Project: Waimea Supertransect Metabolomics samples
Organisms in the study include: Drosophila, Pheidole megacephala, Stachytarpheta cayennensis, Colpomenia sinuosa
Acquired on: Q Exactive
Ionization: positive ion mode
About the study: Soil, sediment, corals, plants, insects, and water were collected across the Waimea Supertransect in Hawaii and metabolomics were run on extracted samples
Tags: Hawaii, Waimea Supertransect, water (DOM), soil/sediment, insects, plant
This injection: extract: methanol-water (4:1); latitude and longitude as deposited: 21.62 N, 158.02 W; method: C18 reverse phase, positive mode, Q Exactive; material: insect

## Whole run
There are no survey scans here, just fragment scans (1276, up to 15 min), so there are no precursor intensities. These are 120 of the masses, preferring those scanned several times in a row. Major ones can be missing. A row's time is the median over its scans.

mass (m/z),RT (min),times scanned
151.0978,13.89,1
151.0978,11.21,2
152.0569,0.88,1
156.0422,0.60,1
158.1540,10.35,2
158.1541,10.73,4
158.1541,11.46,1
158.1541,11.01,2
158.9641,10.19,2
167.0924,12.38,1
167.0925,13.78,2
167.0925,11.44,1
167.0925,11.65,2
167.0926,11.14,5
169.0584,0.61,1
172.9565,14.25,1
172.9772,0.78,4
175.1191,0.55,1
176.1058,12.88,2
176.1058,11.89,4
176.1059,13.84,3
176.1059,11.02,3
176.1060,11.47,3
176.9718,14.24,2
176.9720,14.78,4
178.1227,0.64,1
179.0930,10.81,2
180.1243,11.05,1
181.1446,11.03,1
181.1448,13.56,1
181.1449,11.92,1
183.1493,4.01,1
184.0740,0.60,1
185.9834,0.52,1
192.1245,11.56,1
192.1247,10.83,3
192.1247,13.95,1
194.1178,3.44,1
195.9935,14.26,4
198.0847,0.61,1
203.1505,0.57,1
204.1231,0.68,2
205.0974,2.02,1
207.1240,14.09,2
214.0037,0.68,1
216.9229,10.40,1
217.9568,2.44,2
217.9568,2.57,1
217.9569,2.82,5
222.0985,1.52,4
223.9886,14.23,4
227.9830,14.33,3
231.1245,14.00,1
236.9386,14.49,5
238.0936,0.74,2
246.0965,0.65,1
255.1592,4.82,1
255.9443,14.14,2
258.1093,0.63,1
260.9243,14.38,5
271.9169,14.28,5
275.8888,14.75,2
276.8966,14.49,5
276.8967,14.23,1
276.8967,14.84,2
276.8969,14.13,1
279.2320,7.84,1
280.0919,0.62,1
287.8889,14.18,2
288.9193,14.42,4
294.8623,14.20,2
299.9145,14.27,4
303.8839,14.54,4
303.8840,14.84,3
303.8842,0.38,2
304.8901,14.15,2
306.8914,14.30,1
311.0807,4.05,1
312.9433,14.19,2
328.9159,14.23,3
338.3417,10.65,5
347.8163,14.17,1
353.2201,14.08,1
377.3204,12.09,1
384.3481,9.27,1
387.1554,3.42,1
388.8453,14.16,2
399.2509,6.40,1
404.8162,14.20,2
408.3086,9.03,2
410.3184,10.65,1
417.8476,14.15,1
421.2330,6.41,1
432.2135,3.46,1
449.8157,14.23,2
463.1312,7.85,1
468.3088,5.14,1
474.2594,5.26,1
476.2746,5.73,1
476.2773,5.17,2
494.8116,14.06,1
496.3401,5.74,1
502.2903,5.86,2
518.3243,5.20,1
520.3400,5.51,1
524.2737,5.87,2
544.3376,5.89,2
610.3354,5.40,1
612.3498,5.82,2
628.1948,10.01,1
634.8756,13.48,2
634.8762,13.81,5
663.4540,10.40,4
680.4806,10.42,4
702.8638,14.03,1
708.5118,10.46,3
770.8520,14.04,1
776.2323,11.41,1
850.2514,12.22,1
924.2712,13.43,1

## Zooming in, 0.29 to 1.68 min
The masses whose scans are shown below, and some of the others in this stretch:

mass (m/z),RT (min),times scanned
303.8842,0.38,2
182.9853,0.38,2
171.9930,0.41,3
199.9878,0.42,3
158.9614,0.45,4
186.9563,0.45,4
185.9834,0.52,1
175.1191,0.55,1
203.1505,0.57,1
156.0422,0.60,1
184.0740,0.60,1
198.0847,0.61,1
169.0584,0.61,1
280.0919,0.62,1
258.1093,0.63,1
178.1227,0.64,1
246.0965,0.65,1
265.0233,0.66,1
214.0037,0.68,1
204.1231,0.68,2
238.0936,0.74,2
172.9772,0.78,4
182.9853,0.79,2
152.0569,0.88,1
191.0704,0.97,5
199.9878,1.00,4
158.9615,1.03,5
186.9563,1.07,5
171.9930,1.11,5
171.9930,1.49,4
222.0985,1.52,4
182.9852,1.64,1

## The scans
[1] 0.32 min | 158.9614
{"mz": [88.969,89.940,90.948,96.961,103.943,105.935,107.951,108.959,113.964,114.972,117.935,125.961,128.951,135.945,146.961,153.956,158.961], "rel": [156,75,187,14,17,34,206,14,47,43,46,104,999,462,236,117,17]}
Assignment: Reads as salt cluster ion.

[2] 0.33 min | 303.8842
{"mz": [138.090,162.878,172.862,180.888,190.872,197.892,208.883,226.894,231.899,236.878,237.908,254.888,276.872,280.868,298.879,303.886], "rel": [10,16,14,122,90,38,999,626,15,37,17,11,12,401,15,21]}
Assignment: Reads as inorganic or metal-containing ion.

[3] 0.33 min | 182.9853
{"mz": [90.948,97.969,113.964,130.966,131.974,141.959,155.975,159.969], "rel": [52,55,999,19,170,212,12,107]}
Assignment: Reads as inorganic or metal-containing ion.

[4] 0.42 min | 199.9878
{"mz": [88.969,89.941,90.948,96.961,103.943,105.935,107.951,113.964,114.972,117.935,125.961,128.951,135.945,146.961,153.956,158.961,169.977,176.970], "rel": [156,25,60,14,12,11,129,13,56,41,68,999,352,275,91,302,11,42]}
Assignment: Reads as inorganic or metal-containing ion.

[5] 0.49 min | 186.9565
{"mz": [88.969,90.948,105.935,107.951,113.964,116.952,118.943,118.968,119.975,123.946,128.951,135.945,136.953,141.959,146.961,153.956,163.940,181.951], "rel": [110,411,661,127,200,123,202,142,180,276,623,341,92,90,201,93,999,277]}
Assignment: Reads as inorganic or metal-containing ion.

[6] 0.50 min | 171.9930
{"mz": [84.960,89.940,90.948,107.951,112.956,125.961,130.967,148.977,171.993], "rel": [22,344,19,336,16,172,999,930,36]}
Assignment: Reads as inorganic or metal-containing ion.

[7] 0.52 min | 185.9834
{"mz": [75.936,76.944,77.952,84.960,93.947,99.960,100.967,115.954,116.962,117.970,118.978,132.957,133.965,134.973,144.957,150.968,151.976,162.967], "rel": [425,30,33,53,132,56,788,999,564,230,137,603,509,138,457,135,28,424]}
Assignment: Reads as inorganic or metal-containing ion.

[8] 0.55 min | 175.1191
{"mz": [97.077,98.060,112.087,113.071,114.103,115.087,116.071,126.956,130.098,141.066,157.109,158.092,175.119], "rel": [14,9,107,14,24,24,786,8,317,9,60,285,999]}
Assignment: Likely Arginine, NC(N)=NCCCC(N)C(=O)O (C6H14N4O2, [M+H]+). Class: Carboxylic acids and derivatives.
Fragment ions: 112.087 C5H10N3+ (loss of CH5NO2) | 116.071 C5H10NO2+ (*CCCC(N)C(=O)O) | 130.098 C5H12N3O+ (loss of CH3NO) | 157.109 C6H13N4O+ (loss of H2O) | 158.092 C6H12N3O2+ (loss of NH3) | 175.119 precursor
Possible structures for C6H14N4O2 [M+H]+ (probability): Arginine, NC(N)=NCCCC(N)C(=O)O (0.89) | other (0.11)

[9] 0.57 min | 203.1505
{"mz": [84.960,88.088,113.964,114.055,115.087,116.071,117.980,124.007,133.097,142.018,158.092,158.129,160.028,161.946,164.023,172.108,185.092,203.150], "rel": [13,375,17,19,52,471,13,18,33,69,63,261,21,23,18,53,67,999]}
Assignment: [M+H]+ of C8H18N4O2; best candidate, uncertain: Symmetric dimethylarginine, CN=C(NC)NCCCC(N)C(=O)O. Class: Carboxylic acids and derivatives.
Fragment ions: 88.088 C3H10N3+ (loss of C5H9NO2) | 114.055 C5H8NO2+ (loss of C3H11N3) | 115.087 C5H11N2O+ (loss of C3H8N2O) | 116.071 C5H10NO2+ (loss of C3H9N3) | 133.097 C5H13N2O2+ (loss of C3H6N2) | 158.092 C6H12N3O2+ (loss of C2H7N) | 158.129 C7H16N3O+ (loss of CH3NO) | 172.108 C7H14N3O2+ (loss of CH5N) | 203.150 precursor
Possible structures for C8H18N4O2 [M+H]+ (probability): Symmetric dimethylarginine, CN=C(NC)NCCCC(N)C(=O)O (0.50) | N,N-dimethylarginine, [H]N=C(NCCCC(N)C(=O)O)N(C)C (0.12) | other (0.38)

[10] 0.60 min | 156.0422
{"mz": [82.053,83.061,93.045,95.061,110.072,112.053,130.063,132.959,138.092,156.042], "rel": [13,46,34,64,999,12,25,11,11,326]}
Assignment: No formula scored well. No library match.

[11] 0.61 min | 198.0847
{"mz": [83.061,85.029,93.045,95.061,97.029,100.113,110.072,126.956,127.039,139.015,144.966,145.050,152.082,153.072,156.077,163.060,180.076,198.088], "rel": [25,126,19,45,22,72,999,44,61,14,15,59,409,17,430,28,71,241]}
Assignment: Likely formula C8H11N3O3 ([M+H]+, ion C8H12N3O3+).
Fragment ions: 85.029 C4H5O2+ (loss of C4H7N3O) | 95.061 C5H7N2+ (loss of C3H5NO3) | 110.072 C5H8N3+ (loss of C3H4O3) | 127.039 C6H7O3+ (loss of C2H5N3) | 152.082 C7H10N3O+ (loss of CH2O2) | 156.077 C6H10N3O2+ (loss of C2H2O) | 198.088 precursor

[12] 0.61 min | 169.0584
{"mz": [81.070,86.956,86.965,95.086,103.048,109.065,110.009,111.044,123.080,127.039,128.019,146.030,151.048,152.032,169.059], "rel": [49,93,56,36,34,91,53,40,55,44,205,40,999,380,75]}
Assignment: Likely Glutamine, NC(=O)CCC(N)C(=O)O (C5H10N2O3, [M+Na]+). Class: Carboxylic acids and derivatives.
Fragment ions: 151.048 C5H8N2NaO2+ (loss of H2O) | 152.032 C5H7NNaO3+ (loss of NH3) | 169.059 precursor
Possible structures for C5H10N2O3 [M+Na]+ (probability): Glutamine, NC(=O)CCC(N)C(=O)O (0.89) | other (0.11)

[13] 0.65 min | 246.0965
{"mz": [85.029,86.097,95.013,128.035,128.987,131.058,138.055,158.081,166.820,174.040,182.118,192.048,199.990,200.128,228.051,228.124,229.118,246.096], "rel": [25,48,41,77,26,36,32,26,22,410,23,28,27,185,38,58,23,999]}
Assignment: By mass alone: 138.055 C7H8NO2+, 128.035 C5H6NO3+, 95.013 C5H3O2+, 86.097 C5H12N+, 85.029 C4H5O2+. No formula scored well. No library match.

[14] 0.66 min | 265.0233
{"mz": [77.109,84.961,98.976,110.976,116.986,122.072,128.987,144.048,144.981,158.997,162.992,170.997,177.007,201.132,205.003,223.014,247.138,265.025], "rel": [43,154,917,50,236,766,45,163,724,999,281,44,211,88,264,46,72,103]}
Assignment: Likely calcium adduct ion: CaC7H13O8+. A better scan would help confirm this.

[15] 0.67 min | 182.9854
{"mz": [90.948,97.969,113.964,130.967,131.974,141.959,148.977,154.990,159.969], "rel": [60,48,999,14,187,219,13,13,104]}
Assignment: Reads as inorganic or metal-containing ion.

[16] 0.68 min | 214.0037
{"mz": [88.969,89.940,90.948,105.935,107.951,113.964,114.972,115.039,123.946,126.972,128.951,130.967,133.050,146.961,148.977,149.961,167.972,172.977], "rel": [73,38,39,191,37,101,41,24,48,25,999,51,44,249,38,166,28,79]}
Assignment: Reads as inorganic or metal-containing ion.

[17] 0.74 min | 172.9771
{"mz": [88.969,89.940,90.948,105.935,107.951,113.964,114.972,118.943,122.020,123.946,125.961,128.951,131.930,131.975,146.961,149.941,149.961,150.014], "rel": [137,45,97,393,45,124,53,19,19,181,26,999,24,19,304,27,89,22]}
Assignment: Reads as inorganic or metal-containing ion.

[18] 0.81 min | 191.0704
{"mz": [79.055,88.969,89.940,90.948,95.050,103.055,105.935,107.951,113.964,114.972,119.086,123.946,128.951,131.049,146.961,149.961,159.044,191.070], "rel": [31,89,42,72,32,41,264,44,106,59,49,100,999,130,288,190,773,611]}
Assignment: The ion is C11H11O3+. Much of the strong signal is not assigned to this ion.

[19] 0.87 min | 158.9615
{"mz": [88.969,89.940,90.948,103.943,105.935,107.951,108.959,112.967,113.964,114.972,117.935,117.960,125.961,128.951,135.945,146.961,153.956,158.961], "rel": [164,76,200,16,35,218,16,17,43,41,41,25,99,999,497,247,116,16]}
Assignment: Reads as salt cluster ion.

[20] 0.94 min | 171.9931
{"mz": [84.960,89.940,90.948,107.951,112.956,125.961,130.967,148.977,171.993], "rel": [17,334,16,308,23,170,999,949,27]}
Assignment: Reads as inorganic or metal-containing ion.

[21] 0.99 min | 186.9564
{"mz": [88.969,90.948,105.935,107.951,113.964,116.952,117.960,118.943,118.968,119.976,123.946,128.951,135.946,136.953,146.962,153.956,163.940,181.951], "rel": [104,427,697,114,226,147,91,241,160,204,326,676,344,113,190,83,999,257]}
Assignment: Reads as inorganic or metal-containing ion.

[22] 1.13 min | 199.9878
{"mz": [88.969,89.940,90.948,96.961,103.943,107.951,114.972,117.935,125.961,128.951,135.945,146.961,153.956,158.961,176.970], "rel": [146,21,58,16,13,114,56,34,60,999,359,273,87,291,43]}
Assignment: Reads as inorganic or metal-containing ion.

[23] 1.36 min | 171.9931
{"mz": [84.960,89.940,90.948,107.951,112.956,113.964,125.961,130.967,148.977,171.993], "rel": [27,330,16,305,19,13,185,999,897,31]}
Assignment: Reads as inorganic or metal-containing ion.

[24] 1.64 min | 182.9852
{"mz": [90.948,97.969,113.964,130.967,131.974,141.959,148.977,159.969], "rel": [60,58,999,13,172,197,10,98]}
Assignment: Reads as inorganic or metal-containing ion.

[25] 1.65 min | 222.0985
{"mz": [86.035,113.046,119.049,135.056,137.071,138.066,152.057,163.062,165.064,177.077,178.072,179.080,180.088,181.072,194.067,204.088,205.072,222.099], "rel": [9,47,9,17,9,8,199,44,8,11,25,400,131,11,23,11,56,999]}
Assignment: Tentative composition C9H12N5O2+.
Fragment ions: 135.056 C7H7N2O+ (loss of C2H5N3O) | 152.057 C5H6N5O+ (loss of C4H6O) | 163.062 C7H7N4O+ (loss of C2H5NO) | 178.072 C7H8N5O+ (loss of C2H4O) | 179.080 C7H9N5O+• | 180.088 C7H10N5O+ (loss of C2H2O) | 194.067 C7H8N5O2+ (loss of C2H4) | 205.072 C9H9N4O2+ (loss of NH3) | 222.099 precursor

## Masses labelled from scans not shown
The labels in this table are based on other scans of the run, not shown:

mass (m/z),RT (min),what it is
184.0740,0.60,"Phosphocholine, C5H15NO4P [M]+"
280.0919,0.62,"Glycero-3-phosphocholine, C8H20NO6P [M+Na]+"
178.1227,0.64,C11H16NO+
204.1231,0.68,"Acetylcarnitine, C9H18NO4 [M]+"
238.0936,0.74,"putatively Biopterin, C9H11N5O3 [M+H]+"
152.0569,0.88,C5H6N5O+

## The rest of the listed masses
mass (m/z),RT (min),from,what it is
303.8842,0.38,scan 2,probably an inorganic or metal-containing ion
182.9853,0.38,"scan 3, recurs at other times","probably an inorganic or metal-containing ion (perhaps background, or a peak's tail)"
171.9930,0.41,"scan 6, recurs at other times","probably an inorganic or metal-containing ion (perhaps background, or a peak's tail)"
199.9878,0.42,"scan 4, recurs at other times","probably an inorganic or metal-containing ion (perhaps background, or a peak's tail)"
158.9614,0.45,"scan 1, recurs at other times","probably a salt cluster ion (perhaps background, or a peak's tail)"
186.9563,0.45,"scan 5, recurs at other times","probably an inorganic or metal-containing ion (perhaps background, or a peak's tail)"
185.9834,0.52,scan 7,probably an inorganic or metal-containing ion
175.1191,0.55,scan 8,"likely Arginine, C6H14N4O2 [M+H]+"
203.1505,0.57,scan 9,"tentatively Symmetric dimethylarginine, C8H18N4O2 [M+H]+"
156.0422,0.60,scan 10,not assigned
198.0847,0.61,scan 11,probably C8H11N3O3 [M+H]+
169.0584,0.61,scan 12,"likely Glutamine, C5H10N2O3 [M+Na]+"
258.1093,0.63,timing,probably [M+H]+ of the molecule that gives 280.0919 (Glycero-3-phosphocholine)
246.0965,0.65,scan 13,not assigned
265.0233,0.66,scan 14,probably a calcium adduct ion
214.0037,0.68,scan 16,probably an inorganic or metal-containing ion
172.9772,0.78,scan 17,probably an inorganic or metal-containing ion
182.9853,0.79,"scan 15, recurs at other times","probably an inorganic or metal-containing ion (perhaps background, or a peak's tail)"
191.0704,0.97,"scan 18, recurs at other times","probably C11H11O3+ (the spectrum may be mixed) (perhaps background, or a peak's tail)"
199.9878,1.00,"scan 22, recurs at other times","probably an inorganic or metal-containing ion (perhaps background, or a peak's tail)"
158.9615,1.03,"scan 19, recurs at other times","probably a salt cluster ion (perhaps background, or a peak's tail)"
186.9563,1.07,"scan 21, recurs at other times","probably an inorganic or metal-containing ion (perhaps background, or a peak's tail)"
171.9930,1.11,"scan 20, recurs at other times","probably an inorganic or metal-containing ion (perhaps background, or a peak's tail)"
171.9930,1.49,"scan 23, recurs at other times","probably an inorganic or metal-containing ion (perhaps background, or a peak's tail)"
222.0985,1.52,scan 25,tentatively C9H12N5O2+
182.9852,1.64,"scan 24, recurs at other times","probably an inorganic or metal-containing ion (perhaps background, or a peak's tail)"

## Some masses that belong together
- At 0.62 min, 2 masses probably come from one molecule, Glycero-3-phosphocholine (C8H20NO6P): 280.0919 [M+Na]+ and 258.1093 [M+H]+.